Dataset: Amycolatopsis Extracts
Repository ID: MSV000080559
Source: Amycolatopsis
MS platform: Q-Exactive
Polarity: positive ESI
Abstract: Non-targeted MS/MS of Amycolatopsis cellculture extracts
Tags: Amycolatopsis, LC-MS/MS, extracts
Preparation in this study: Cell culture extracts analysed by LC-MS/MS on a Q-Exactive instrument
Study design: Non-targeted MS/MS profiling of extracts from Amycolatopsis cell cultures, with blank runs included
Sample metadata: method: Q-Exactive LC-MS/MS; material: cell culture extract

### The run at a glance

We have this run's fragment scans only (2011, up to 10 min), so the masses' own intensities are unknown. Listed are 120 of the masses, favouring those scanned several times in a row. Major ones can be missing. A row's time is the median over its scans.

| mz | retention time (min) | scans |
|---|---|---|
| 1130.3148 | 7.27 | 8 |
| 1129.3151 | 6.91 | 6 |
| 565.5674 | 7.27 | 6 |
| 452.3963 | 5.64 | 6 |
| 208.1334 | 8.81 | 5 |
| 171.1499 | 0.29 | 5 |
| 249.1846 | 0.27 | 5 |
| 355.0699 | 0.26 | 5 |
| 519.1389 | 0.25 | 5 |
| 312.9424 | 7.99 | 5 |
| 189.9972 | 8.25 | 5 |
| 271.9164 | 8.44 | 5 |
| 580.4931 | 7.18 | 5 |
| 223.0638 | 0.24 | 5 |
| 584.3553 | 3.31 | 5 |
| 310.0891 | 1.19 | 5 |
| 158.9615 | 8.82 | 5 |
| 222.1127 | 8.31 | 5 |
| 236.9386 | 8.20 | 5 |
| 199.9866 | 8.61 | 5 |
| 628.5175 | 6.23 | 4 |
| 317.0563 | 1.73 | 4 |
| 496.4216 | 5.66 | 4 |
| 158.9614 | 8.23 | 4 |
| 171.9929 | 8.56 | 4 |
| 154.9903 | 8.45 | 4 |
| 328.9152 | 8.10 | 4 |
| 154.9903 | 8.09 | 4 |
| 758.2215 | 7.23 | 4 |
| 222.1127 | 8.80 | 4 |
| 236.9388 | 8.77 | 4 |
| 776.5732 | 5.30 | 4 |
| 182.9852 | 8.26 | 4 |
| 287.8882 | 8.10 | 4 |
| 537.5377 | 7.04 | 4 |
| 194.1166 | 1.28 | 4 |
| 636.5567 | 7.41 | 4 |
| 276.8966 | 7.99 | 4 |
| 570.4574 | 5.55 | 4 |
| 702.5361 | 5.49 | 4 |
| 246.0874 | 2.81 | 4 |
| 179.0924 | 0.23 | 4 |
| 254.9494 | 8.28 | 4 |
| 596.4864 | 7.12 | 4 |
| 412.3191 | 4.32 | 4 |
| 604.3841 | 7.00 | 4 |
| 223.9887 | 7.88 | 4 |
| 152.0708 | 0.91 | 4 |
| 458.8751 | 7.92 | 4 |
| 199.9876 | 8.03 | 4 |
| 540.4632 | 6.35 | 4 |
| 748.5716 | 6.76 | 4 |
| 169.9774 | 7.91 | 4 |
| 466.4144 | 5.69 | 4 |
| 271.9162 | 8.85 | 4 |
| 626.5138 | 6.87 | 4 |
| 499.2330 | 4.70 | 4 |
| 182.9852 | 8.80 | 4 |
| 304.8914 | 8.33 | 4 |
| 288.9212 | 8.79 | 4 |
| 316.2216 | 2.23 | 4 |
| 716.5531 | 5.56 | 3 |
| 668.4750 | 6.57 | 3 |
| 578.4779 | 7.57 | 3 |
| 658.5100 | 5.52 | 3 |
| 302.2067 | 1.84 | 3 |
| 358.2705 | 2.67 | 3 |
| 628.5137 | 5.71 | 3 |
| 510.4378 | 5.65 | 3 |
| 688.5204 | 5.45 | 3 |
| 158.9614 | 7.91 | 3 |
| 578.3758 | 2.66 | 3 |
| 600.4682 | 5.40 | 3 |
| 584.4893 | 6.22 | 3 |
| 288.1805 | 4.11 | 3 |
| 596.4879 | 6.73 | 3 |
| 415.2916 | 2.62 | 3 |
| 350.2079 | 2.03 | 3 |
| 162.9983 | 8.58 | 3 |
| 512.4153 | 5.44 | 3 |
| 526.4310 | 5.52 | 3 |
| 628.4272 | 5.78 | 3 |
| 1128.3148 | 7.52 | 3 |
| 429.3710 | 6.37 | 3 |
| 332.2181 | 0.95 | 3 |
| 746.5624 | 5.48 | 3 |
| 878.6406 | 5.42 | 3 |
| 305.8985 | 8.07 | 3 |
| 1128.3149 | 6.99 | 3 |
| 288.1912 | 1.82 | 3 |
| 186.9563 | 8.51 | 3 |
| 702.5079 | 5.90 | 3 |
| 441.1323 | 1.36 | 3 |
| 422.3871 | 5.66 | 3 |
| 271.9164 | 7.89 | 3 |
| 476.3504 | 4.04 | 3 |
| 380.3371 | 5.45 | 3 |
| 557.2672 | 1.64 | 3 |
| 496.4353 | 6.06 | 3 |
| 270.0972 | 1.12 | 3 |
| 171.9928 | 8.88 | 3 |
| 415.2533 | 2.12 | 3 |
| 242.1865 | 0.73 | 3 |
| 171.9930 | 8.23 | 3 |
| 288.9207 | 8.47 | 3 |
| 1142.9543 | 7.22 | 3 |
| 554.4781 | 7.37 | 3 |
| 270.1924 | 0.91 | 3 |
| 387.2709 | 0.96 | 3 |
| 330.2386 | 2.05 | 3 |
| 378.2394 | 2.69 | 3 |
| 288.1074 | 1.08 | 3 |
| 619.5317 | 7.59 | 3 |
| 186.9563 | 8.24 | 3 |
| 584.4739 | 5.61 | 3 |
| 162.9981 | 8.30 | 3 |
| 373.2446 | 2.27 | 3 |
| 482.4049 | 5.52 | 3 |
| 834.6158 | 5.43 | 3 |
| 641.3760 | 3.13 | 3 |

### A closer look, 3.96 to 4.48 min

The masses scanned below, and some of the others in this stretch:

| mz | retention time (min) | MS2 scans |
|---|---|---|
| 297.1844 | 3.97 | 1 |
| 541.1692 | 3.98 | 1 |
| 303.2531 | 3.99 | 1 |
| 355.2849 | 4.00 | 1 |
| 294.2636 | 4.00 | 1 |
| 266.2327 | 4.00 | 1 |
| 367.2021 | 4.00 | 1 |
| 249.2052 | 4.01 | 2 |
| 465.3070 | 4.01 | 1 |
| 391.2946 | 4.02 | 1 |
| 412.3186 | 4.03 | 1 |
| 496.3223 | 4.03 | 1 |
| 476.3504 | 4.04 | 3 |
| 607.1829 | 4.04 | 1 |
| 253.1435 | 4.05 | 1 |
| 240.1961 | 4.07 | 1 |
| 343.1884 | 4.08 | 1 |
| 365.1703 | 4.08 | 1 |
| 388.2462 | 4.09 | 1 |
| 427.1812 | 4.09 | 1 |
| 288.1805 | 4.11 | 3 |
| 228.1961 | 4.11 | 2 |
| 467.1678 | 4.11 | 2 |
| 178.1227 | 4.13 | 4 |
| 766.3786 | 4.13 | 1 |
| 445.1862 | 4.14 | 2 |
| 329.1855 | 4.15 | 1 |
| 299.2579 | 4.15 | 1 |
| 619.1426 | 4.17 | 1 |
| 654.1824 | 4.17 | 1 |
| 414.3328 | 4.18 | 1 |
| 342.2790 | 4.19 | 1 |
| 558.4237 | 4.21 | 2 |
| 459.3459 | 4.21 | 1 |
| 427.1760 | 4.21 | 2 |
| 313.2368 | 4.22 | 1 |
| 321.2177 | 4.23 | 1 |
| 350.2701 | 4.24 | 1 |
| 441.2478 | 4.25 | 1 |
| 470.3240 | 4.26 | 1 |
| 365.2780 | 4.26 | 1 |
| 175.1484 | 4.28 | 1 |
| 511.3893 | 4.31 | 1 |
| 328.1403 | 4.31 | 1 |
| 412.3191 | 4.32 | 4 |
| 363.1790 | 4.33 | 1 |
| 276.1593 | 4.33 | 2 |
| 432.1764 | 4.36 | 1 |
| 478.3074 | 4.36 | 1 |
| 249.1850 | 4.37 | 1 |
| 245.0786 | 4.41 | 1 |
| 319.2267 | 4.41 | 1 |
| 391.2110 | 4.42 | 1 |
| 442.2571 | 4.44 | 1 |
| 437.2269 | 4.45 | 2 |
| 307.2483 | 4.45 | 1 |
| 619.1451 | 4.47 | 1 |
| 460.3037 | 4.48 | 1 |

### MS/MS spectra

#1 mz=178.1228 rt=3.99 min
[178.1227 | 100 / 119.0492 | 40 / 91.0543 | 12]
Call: Composition C11H16NO+; not identified further. (p = 1.00).
Possible structures for C11H16NO [M]+ (probability):
- trimethyl(phenacyl)azanium, C[N+](C)(C)CC(=O)c1ccccc1, p=0.28
- (2-formylphenyl)methyl-trimethylazanium, C[N+](C)(C)Cc1ccccc1C=O, p=0.18
- [(E)-2-(4-hydroxyphenyl)ethenyl]-trimethylazanium, C[N+](C)(C)C=Cc1ccc(O)cc1, p=0.13
- trimethyl-(4-methylbenzoyl)azanium, Cc1ccc(C(=O)[N+](C)(C)C)cc1, p=0.05
- none of these, p=0.36
Annotated peaks:
- m/z 91.0543 C7H7+ loss of C4H9NO
- m/z 119.0492 C8H7O+ loss of C3H9N
- m/z 178.1227 C11H16NO+ (precursor)

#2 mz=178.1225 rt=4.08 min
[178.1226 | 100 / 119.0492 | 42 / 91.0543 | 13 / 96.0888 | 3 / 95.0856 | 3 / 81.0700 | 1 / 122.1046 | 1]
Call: Composition C11H16NO+; not identified further. (p = 1.00).
Annotated peaks:
- m/z 91.0543 C7H7+ loss of C4H9NO
- m/z 95.0856 C7H11+ loss of C4H5NO
- m/z 119.0492 C8H7O+ loss of C3H9N
- m/z 178.1226 C11H16NO+ (precursor)

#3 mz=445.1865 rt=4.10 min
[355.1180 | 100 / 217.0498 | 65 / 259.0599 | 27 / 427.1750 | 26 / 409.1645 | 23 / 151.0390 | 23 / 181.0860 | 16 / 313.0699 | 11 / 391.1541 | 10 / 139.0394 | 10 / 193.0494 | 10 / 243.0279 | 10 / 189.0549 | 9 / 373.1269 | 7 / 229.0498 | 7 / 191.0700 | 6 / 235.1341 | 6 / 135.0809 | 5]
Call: Composition C24H29O8+; not identified further. (p = 0.99).
Annotated peaks:
- m/z 135.0809 C9H11O+
- m/z 139.0394 C7H7O3+
- m/z 151.0390 C8H7O3+
- m/z 181.0860 C10H13O3+
- m/z 189.0549 C11H9O3+
- m/z 191.0700 C11H11O3+
- m/z 193.0494 C10H9O4+
- m/z 217.0498 C12H9O4+
- m/z 229.0498 C13H9O4+
- m/z 235.1341 C14H19O3+
- m/z 243.0279 C13H7O5+
- m/z 259.0599 C14H11O5+ loss of C10H18O3
- m/z 313.0699 C17H13O6+ loss of C7H16O2
- m/z 355.1180 C20H19O6+ loss of C4H10O2
- m/z 373.1269 C20H21O7+ loss of C4H8O
- m/z 391.1541 C24H23O5+ loss of 3 H2O
- m/z 409.1645 C24H25O6+ loss of 2 H2O
- m/z 427.1750 C24H27O7+ loss of H2O

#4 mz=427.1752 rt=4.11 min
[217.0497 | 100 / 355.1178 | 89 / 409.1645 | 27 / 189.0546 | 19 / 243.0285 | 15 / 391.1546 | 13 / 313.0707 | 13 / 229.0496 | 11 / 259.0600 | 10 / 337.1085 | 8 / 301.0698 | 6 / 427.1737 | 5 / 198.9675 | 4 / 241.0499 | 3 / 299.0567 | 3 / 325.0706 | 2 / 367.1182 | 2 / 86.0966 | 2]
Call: Composition C24H27O7+; not identified further. (p = 0.94).
Annotated peaks:
- m/z 189.0546 C11H9O3+
- m/z 217.0497 C12H9O4+
- m/z 229.0496 C13H9O4+ loss of C11H18O3
- m/z 243.0285 C13H7O5+ loss of C11H20O2
- m/z 259.0600 C14H11O5+ loss of C10H16O2
- m/z 301.0698 C16H13O6+ loss of C8H14O
- m/z 313.0707 C17H13O6+ loss of C7H14O
- m/z 337.1085 C20H17O5+ loss of C4H10O2
- m/z 355.1178 C20H19O6+ loss of C4H8O
- m/z 391.1546 C24H23O5+ loss of 2 H2O
- m/z 409.1645 C24H25O6+ loss of H2O
- m/z 427.1737 C24H27O7+ (precursor)

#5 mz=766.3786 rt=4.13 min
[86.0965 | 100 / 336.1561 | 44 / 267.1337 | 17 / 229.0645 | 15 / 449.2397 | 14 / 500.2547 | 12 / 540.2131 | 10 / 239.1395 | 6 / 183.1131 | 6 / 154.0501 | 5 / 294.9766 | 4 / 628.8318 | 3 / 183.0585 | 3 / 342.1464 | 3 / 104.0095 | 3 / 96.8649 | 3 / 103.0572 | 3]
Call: Fragments with one fitting formula: 154.0501 C7H8NO3+, 86.0965 C5H12N+. No formula scored well. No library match.

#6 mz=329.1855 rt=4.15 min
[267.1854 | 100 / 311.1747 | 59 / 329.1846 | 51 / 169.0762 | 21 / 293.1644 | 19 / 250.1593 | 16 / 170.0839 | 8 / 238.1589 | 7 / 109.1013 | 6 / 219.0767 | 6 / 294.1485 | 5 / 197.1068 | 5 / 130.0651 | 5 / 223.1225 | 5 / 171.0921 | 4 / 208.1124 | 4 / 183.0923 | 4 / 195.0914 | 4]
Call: C19H25N2O3+; most likely C19H24N2O3 as [M+H]+. No structure assigned. (p = 0.83).
Annotated peaks:
- m/z 109.1013 C8H13+
- m/z 130.0651 C9H8N+ loss of C10H17NO3
- m/z 169.0762 C11H9N2+ loss of C8H16O3
- m/z 171.0921 C11H11N2+ loss of C8H14O3
- m/z 197.1068 C13H13N2+ loss of C6H12O3
- m/z 219.0767 C11H11N2O3+ loss of C8H14
- m/z 223.1225 C15H15N2+ loss of C4H10O3
- m/z 238.1589 C17H20N+ loss of C2H5NO3
- m/z 250.1593 C18H20N+ loss of CH5NO3
- m/z 267.1854 C18H23N2+ loss of CH2O3
- m/z 293.1644 C19H21N2O+ loss of 2 H2O
- m/z 294.1485 C19H20NO2+ loss of H2O + NH3
- m/z 311.1747 C19H23N2O2+ loss of H2O
- m/z 329.1846 C19H25N2O3+ (precursor)

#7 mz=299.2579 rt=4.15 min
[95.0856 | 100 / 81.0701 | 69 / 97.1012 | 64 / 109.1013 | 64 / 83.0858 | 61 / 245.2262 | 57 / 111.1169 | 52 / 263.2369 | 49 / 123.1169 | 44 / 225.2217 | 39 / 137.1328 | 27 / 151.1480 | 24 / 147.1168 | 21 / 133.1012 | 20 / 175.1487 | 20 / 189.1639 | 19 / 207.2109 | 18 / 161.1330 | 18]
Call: Composition C18H35O3+; not identified further. (p = 1.00).
Annotated peaks:
- m/z 81.0701 C6H9+
- m/z 83.0858 C6H11+
- m/z 95.0856 C7H11+
- m/z 97.1012 C7H13+
- m/z 109.1013 C8H13+ loss of C10H22O3
- m/z 111.1169 C8H15+ loss of C10H20O3
- m/z 123.1169 C9H15+ loss of C9H20O3
- m/z 133.1012 C10H13+
- m/z 137.1328 C10H17+ loss of C8H18O3
- m/z 147.1168 C11H15+
- m/z 151.1480 C11H19+ loss of C7H16O3
- m/z 161.1330 C12H17+
- m/z 207.2109 C15H27+ loss of C3H8O3
- m/z 225.2217 C15H29O+ loss of C3H6O2
- m/z 245.2262 C18H29+ loss of 3 H2O
- m/z 263.2369 C18H31O+ loss of 2 H2O

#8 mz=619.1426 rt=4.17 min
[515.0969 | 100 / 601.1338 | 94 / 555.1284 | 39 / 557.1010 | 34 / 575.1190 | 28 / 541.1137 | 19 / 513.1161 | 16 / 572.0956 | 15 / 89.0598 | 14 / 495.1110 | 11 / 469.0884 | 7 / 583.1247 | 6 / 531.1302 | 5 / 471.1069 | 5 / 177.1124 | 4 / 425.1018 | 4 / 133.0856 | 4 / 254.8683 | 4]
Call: C32H27O13+; most likely C32H26O13 as [M+H]+. No structure assigned. (p = 0.97).
Annotated peaks:
- m/z 89.0598 C4H9O2+
- m/z 425.1018 C26H17O6+ loss of C6H10O7
- m/z 471.1069 C27H19O8+ loss of C5H8O5
- m/z 513.1161 C29H21O9+ loss of C3H6O4
- m/z 515.0969 C28H19O10+ loss of C4H8O3
- m/z 531.1302 C29H23O10+ loss of C3H4O3
- m/z 541.1137 C30H21O10+ loss of C2H6O3
- m/z 555.1284 C31H23O10+ loss of CH2O2 + H2O
- m/z 572.0956 C30H20O12+•
- m/z 575.1190 C30H23O12+ loss of C2H4O
- m/z 583.1247 C32H23O11+ loss of 2 H2O
- m/z 601.1338 C32H25O12+ loss of H2O

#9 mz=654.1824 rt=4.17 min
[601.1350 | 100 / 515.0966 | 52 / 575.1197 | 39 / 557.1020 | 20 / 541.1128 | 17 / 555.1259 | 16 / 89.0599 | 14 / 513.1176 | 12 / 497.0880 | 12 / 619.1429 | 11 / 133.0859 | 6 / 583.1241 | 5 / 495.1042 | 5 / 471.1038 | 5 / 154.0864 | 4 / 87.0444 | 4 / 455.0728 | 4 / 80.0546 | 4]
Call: C32H32NO14+; most likely C32H28O14 as [M+NH4]+. No structure assigned. (p = 0.98).
Annotated peaks:
- m/z 89.0599 C4H9O2+
- m/z 133.0859 C6H13O3+
- m/z 513.1176 C29H21O9+
- m/z 541.1128 C30H21O10+
- m/z 575.1197 C30H23O12+
- m/z 583.1241 C32H23O11+
- m/z 601.1350 C32H25O12+ loss of 2 H2O + NH3
- m/z 619.1429 C32H27O13+ loss of H2O + NH3

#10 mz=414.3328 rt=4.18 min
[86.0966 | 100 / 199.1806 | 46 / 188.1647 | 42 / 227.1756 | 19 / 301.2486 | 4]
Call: C22H44N3O4+; most likely C22H43N3O4 as [M+H]+. No structure assigned. (p = 0.98). Class: Polypeptides.
Annotated peaks:
- m/z 86.0966 C5H12N+
- m/z 188.1647 C10H22NO2+
- m/z 199.1806 C11H23N2O+
- m/z 227.1756 C12H23N2O2+ loss of C10H21NO2

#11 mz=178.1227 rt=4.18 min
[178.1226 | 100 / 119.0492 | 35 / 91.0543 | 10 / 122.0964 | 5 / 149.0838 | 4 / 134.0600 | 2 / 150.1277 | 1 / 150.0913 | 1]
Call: C11H16NO+; most likely C11H15NO as [M+H]+. No structure assigned. (p = 0.96).
Annotated peaks:
- m/z 91.0543 C7H7+ loss of C4H9NO
- m/z 119.0492 C8H7O+ loss of C3H9N
- m/z 122.0964 C8H12N+ loss of C3H4O
- m/z 134.0600 C8H8NO+ loss of C3H8
- m/z 149.0838 C9H11NO+•
- m/z 178.1226 C11H16NO+ (precursor)

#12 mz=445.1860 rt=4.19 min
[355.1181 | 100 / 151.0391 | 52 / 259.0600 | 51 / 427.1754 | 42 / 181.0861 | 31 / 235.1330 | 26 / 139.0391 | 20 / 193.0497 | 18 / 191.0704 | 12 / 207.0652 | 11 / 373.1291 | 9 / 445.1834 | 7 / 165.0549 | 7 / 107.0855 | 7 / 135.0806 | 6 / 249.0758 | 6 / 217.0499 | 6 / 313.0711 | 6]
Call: Composition C24H29O8+; not identified further. (p = 0.97).
Annotated peaks:
- m/z 107.0855 C8H11+
- m/z 135.0806 C9H11O+
- m/z 139.0391 C7H7O3+
- m/z 151.0391 C8H7O3+
- m/z 165.0549 C9H9O3+
- m/z 181.0861 C10H13O3+
- m/z 191.0704 C11H11O3+
- m/z 193.0497 C10H9O4+
- m/z 207.0652 C11H11O4+
- m/z 217.0499 C12H9O4+
- m/z 235.1330 C14H19O3+
- m/z 249.0758 C13H13O5+ loss of C11H16O3
- m/z 259.0600 C14H11O5+ loss of C10H18O3
- m/z 313.0711 C17H13O6+ loss of C7H16O2
- m/z 355.1181 C20H19O6+ loss of C4H10O2
- m/z 373.1291 C20H21O7+ loss of C4H8O
- m/z 427.1754 C24H27O7+ loss of H2O
- m/z 445.1834 C24H29O8+ (precursor)

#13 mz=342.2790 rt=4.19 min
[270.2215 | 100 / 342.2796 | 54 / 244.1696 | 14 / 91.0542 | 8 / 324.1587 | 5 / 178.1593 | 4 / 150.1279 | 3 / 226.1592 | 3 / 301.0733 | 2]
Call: Composition C23H36NO+; not identified further. (p = 0.98).
Annotated peaks:
- m/z 91.0542 C7H7+
- m/z 244.1696 C16H22NO+ loss of C7H14
- m/z 270.2215 C19H28N+ loss of C4H8O
- m/z 342.2796 C23H36NO+ (precursor)

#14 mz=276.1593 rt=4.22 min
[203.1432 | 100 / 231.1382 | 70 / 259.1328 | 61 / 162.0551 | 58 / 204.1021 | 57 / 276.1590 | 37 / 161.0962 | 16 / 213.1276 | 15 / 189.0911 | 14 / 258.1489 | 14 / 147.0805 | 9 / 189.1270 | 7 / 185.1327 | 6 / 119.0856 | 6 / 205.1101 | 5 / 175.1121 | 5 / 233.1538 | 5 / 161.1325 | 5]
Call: Composition C16H22NO3+; not identified further. (p = 0.98).
Annotated peaks:
- m/z 119.0856 C9H11+ loss of C7H11NO3
- m/z 147.0805 C10H11O+ loss of C6H11NO2
- m/z 161.0962 C11H13O+ loss of C5H9NO2
- m/z 161.1325 C12H17+ loss of C4H5NO3
- m/z 162.0551 C9H8NO2+ loss of C7H14O
- m/z 175.1121 C12H15O+ loss of C4H7NO2
- m/z 185.1327 C14H17+ loss of C2H5NO3
- m/z 189.0911 C12H13O2+ loss of C4H9NO
- m/z 189.1270 C13H17O+ loss of C3H5NO2
- m/z 203.1432 C14H19O+ loss of C2H3NO2
- m/z 204.1021 C12H14NO2+ loss of C4H8O
- m/z 213.1276 C15H17O+ loss of CH5NO2
- m/z 231.1382 C15H19O2+ loss of CH3NO
- m/z 233.1538 C15H21O2+ loss of HNCO
- m/z 258.1489 C16H20NO2+ loss of H2O
- m/z 259.1328 C16H19O3+ loss of NH3
- m/z 276.1590 C16H22NO3+ (precursor)

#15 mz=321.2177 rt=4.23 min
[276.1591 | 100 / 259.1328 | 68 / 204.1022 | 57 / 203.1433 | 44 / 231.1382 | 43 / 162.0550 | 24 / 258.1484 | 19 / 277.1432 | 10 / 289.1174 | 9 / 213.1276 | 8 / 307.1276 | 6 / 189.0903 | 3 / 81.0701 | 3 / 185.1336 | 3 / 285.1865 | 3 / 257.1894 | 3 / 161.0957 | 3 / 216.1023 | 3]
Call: Neutral losses: C2H7N to 276.1591. Formula candidates: C18H29N2O3+ 0.33. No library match.

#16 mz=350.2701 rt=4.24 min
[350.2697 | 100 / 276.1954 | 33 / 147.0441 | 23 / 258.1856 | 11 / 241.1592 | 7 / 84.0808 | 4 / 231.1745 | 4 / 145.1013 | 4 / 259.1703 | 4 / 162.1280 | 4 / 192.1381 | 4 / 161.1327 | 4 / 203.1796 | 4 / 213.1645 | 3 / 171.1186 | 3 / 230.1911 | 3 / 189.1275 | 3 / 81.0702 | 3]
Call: Tentative composition C21H36NO3+. (p = 0.86).
Possible structures for C21H32O3 [M+NH4]+ (probability):
- oxymetholone, CC12CC(=CO)C(=O)CC1CCC1C2CCC2(C)C1CCC2(C)O, p=0.22
- Alfaxalone, CC(=O)C1CCC2C3CCC4CC(O)CCC4(C)C3C(=O)CC12C, p=0.04
- 17alpha-hydroxypregnenolone, CC(=O)C1(O)CCC2C3CC=C4CC(O)CCC4(C)C3CCC21C, p=0.04
- none of these, p=0.70
Annotated peaks:
- m/z 81.0702 C6H9+
- m/z 84.0808 C5H10N+
- m/z 145.1013 C11H13+
- m/z 147.0441 C9H7O2+
- m/z 161.1327 C12H17+ loss of C9H19NO3
- m/z 162.1280 C11H16N+ loss of C10H20O3
- m/z 189.1275 C13H17O+ loss of C8H19NO2
- m/z 192.1381 C12H18NO+ loss of C9H18O2
- m/z 203.1796 C15H23+ loss of C6H13NO3
- m/z 230.1911 C16H24N+ loss of C5H12O3
- m/z 231.1745 C16H23O+ loss of C5H13NO2
- m/z 276.1954 C17H26NO2+ loss of C4H10O
- m/z 350.2697 C21H36NO3+ (precursor)

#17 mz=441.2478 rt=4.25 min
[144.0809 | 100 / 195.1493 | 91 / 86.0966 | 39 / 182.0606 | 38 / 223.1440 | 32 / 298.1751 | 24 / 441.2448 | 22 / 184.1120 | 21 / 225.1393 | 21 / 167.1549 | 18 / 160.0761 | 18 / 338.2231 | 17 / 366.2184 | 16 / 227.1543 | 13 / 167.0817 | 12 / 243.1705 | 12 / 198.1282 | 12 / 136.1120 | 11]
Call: C24H33N4O4+; most likely C24H32N4O4 as [M+H]+. No structure assigned. (p = 0.94). Class: Carboxylic acids and derivatives.
Annotated peaks:
- m/z 86.0966 C5H12N+
- m/z 136.1120 C9H14N+
- m/z 144.0809 C10H10N+
- m/z 160.0761 C10H10NO+
- m/z 167.0817 C8H11N2O2+
- m/z 167.1549 C10H19N2+
- m/z 182.0606 C12H8NO+
- m/z 184.1120 C13H14N+
- m/z 195.1493 C11H19N2O+
- m/z 198.1282 C14H16N+
- m/z 223.1440 C12H19N2O2+
- m/z 225.1393 C15H17N2+
- m/z 227.1543 C15H19N2+
- m/z 243.1705 C12H23N2O3+ loss of C12H10N2O
- m/z 298.1751 C14H24N3O4+ loss of C10H9N
- m/z 338.2231 C21H28N3O+ loss of C3H5NO3
- m/z 366.2184 C22H28N3O2+ loss of C2H5NO2
- m/z 441.2448 C24H33N4O4+ (precursor)

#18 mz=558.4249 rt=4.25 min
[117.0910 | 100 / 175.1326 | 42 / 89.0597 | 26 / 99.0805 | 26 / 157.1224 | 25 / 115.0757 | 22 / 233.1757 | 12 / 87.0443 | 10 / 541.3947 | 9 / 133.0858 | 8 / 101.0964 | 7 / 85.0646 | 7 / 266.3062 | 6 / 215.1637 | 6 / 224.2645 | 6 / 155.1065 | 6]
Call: Tentatively PPG (9), CC(O)COC(C)COC(C)COC(C)COC(C)COC(C)COC(C)COC(C)COC(C)CO (C27H56O10, [M+NH4]+). (p = 0.64). Class: Organooxygen compounds.
Possible structures for C27H56O10 [M+NH4]+ (probability):
- PPG (9), CC(O)COC(C)COC(C)COC(C)COC(C)COC(C)COC(C)COC(C)COC(C)CO, p=0.64
- none of these, p=0.36
Annotated peaks:
- m/z 85.0646 C5H9O+
- m/z 87.0443 C4H7O2+
- m/z 89.0597 C4H9O2+
- m/z 99.0805 C6H11O+
- m/z 101.0964 C6H13O+
- m/z 115.0757 C6H11O2+
- m/z 117.0910 C6H13O2+
- m/z 133.0858 C6H13O3+
- m/z 155.1065 C9H15O2+
- m/z 157.1224 C9H17O2+
- m/z 175.1326 C9H19O3+
- m/z 215.1637 C12H23O3+
- m/z 233.1757 C12H25O4+
- m/z 541.3947 C27H57O10+ loss of NH3

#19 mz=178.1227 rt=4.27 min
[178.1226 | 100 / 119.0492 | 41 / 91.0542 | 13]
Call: Composition C11H16NO+; not identified further. (p = 0.99).
Annotated peaks:
- m/z 91.0542 C7H7+ loss of C4H9NO
- m/z 119.0492 C8H7O+ loss of C3H9N
- m/z 178.1226 C11H16NO+ (precursor)

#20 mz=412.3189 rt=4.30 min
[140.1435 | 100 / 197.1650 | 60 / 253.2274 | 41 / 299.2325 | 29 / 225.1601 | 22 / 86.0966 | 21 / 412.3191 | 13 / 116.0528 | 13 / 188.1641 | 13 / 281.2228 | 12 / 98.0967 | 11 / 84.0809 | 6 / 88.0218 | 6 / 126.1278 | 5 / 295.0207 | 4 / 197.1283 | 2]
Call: Composition C22H42N3O4+; not identified further. (p = 0.97). Class: Carboxylic acids and derivatives.
Annotated peaks:
- m/z 84.0809 C5H10N+
- m/z 86.0966 C5H12N+
- m/z 98.0967 C6H12N+
- m/z 126.1278 C8H16N+
- m/z 140.1435 C9H18N+
- m/z 188.1641 C10H22NO2+
- m/z 197.1650 C11H21N2O+
- m/z 225.1601 C12H21N2O2+ loss of C10H21NO2
- m/z 253.2274 C15H29N2O+ loss of C7H13NO3
- m/z 281.2228 C16H29N2O2+ loss of C6H13NO2
- m/z 299.2325 C16H31N2O3+ loss of C6H11NO
- m/z 412.3191 C22H42N3O4+ (precursor)

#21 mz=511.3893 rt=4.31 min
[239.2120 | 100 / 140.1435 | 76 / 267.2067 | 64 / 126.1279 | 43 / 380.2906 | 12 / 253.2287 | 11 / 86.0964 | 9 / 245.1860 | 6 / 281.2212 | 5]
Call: Formula candidates: C32H51N2O3+ 0.70. The first would be C32H50N2O3 as [M+H]+. Under C32H51N2O3+: fragment formulas: 281.2212 C16H29N2O2+, 267.2067 C15H27N2O2+, 253.2287 C15H29N2O+, 245.1860 C12H25N2O3+, 239.2120 C14H27N2O+, 140.1435 C9H18N+, 126.1279 C8H16N+, 86.0964 C5H12N+. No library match.

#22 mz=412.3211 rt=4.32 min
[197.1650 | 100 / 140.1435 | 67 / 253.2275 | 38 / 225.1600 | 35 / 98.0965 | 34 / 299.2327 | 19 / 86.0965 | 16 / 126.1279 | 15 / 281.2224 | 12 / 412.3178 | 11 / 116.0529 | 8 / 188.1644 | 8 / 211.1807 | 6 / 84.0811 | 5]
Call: Fragments with one fitting formula: 140.1435 C9H18N+, 126.1279 C8H16N+, 98.0965 C6H12N+, 86.0965 C5H12N+. No formula scored well. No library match.

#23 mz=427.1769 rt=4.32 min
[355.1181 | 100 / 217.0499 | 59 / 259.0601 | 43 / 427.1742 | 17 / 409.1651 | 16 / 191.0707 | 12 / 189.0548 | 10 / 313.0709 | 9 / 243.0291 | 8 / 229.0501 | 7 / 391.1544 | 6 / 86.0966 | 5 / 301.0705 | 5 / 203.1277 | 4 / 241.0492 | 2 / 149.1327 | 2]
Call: C24H27O7+; most likely C24H26O7 as [M+H]+. No structure assigned. (p = 0.74).
Annotated peaks:
- m/z 189.0548 C11H9O3+
- m/z 191.0707 C11H11O3+
- m/z 203.1277 C10H19O4+
- m/z 217.0499 C12H9O4+
- m/z 229.0501 C13H9O4+ loss of C11H18O3
- m/z 243.0291 C13H7O5+ loss of C11H20O2
- m/z 259.0601 C14H11O5+ loss of C10H16O2
- m/z 301.0705 C16H13O6+ loss of C8H14O
- m/z 313.0709 C17H13O6+ loss of C7H14O
- m/z 355.1181 C20H19O6+ loss of C4H8O
- m/z 391.1544 C24H23O5+ loss of 2 H2O
- m/z 409.1651 C24H25O6+ loss of H2O
- m/z 427.1742 C24H27O7+ (precursor)

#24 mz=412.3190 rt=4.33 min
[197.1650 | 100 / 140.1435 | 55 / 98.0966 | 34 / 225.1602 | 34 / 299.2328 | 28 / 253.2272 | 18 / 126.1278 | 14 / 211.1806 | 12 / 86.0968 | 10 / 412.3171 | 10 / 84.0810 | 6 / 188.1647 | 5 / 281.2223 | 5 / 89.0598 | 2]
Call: Composition C22H42N3O4+; not identified further. (p = 0.95). Class: Carboxylic acids and derivatives. This scan alone may not settle the call.
Annotated peaks:
- m/z 84.0810 C5H10N+
- m/z 86.0968 C5H12N+
- m/z 98.0966 C6H12N+
- m/z 126.1278 C8H16N+
- m/z 140.1435 C9H18N+
- m/z 188.1647 C10H22NO2+
- m/z 197.1650 C11H21N2O+
- m/z 211.1806 C12H23N2O+
- m/z 225.1602 C12H21N2O2+ loss of C10H21NO2
- m/z 253.2272 C15H29N2O+ loss of C7H13NO3
- m/z 281.2223 C16H29N2O2+ loss of C6H13NO2
- m/z 299.2328 C16H31N2O3+ loss of C6H11NO
- m/z 412.3171 C22H42N3O4+ (precursor)

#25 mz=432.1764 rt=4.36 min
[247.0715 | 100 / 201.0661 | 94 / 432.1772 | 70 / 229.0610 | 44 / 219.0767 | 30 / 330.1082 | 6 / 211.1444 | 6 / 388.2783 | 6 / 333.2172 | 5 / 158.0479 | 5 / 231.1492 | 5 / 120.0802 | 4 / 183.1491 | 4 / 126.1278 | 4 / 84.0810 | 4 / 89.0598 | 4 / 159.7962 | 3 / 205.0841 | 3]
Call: Formula candidates: C21H26N3O7+ 0.80. The first would be C21H25N3O7 as [M+H]+. Under C21H26N3O7+: assigned product ions: 330.1082 C16H16N3O5+, 247.0715 C12H11N2O4+, 231.1492 C14H19N2O+, 229.0610 C12H9N2O3+, 219.0767 C11H11N2O3+, 211.1444 C11H19N2O2+, 201.0661 C11H9N2O2+, 183.1491 C10H19N2O+, 126.1278 C8H16N+, 120.0802 C8H10N+. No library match.

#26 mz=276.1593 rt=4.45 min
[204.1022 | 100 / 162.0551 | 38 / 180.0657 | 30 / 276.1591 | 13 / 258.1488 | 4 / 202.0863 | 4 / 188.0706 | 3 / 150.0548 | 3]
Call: Composition C16H22NO3+; not identified further. (p = 0.98).
Annotated peaks:
- m/z 162.0551 C9H8NO2+ loss of C7H14O
- m/z 180.0657 C9H10NO3+ loss of C7H12
- m/z 202.0863 C12H12NO2+ loss of C4H10O
- m/z 204.1022 C12H14NO2+ loss of C4H8O
- m/z 258.1488 C16H20NO2+ loss of H2O
- m/z 276.1591 C16H22NO3+ (precursor)

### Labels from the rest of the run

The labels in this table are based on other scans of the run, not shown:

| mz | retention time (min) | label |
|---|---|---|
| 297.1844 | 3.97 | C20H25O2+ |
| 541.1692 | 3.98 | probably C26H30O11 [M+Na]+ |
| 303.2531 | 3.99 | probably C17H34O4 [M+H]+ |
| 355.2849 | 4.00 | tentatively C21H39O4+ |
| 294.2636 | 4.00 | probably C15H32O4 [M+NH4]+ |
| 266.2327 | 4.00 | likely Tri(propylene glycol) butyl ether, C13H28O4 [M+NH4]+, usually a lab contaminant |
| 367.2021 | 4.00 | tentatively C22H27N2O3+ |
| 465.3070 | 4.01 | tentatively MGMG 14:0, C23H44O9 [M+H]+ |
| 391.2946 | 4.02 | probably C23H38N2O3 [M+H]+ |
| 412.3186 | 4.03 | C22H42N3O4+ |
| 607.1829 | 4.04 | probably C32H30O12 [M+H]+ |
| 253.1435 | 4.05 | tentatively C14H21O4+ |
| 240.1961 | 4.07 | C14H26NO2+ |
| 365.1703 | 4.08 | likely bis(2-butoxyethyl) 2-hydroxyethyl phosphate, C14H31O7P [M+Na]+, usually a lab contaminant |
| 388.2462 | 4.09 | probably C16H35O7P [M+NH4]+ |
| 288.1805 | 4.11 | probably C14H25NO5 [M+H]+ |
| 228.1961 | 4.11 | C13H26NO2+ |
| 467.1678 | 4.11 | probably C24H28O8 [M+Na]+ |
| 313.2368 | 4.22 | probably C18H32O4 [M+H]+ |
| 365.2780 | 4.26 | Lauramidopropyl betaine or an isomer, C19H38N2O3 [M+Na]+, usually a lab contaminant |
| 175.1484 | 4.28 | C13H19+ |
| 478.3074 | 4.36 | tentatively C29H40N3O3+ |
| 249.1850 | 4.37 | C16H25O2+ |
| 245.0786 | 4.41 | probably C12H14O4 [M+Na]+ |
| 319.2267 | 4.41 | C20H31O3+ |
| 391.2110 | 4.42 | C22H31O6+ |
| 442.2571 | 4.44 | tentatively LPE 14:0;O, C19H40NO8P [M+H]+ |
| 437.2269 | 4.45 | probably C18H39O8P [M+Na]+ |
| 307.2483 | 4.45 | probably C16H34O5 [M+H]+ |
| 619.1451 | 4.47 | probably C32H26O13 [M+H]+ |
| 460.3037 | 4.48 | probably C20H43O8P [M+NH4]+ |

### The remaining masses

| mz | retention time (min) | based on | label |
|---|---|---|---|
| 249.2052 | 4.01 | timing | probably [M+H]+ of the molecule that gives 266.2327 (likely Tri(propylene glycol) butyl ether), usually a lab contaminant |
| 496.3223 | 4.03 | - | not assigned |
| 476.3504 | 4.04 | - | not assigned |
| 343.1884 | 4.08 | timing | probably [M+H]+ of the molecule that gives 365.1703 (likely bis(2-butoxyethyl) 2-hydroxyethyl phosphate), usually a lab contaminant |
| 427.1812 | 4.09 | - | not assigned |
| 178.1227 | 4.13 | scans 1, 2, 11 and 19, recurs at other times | probably C11H15NO [M+H]+ (perhaps background, or a peak's tail) |
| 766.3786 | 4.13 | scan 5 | not assigned |
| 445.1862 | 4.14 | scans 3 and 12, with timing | probably [M+H]+ of the molecule that gives 467.1678 (C24H28O8) |
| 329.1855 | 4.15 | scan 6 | probably C19H24N2O3 [M+H]+ |
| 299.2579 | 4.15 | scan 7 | C18H35O3+ |
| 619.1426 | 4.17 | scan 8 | probably C32H26O13 [M+H]+ |
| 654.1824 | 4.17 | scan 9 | probably C32H28O14 [M+NH4]+ |
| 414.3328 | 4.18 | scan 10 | probably C22H43N3O4 [M+H]+ |
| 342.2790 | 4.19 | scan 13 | C23H36NO+ |
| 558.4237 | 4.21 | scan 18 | tentatively PPG (9), C27H56O10 [M+NH4]+, usually a lab contaminant |
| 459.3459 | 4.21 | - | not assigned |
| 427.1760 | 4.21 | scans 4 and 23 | probably C24H26O7 [M+H]+ |
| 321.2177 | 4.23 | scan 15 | not assigned |
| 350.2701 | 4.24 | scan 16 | tentatively C21H36NO3+ |
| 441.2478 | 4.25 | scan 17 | probably C24H32N4O4 [M+H]+ |
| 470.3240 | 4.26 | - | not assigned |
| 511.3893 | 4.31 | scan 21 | not assigned |
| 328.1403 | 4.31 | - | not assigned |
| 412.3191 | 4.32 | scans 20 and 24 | C22H42N3O4+ |
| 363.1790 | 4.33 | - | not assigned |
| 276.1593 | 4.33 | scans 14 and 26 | C16H22NO3+ |
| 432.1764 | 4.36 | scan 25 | not assigned |

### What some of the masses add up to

- At 4.00 min, 2 masses probably come from one molecule, likely Tri(propylene glycol) butyl ether (C13H28O4), usually a lab contaminant: 266.2327 [M+NH4]+ and 249.2052 [M+H]+.
- At 4.08 min, 2 masses probably come from one molecule, likely bis(2-butoxyethyl) 2-hydroxyethyl phosphate (C14H31O7P), usually a lab contaminant: 365.1703 [M+Na]+ and 343.1884 [M+H]+.
- At 4.11 min, 2 masses probably come from one molecule, C24H28O8: 467.1678 [M+Na]+ and 445.1862 [M+H]+.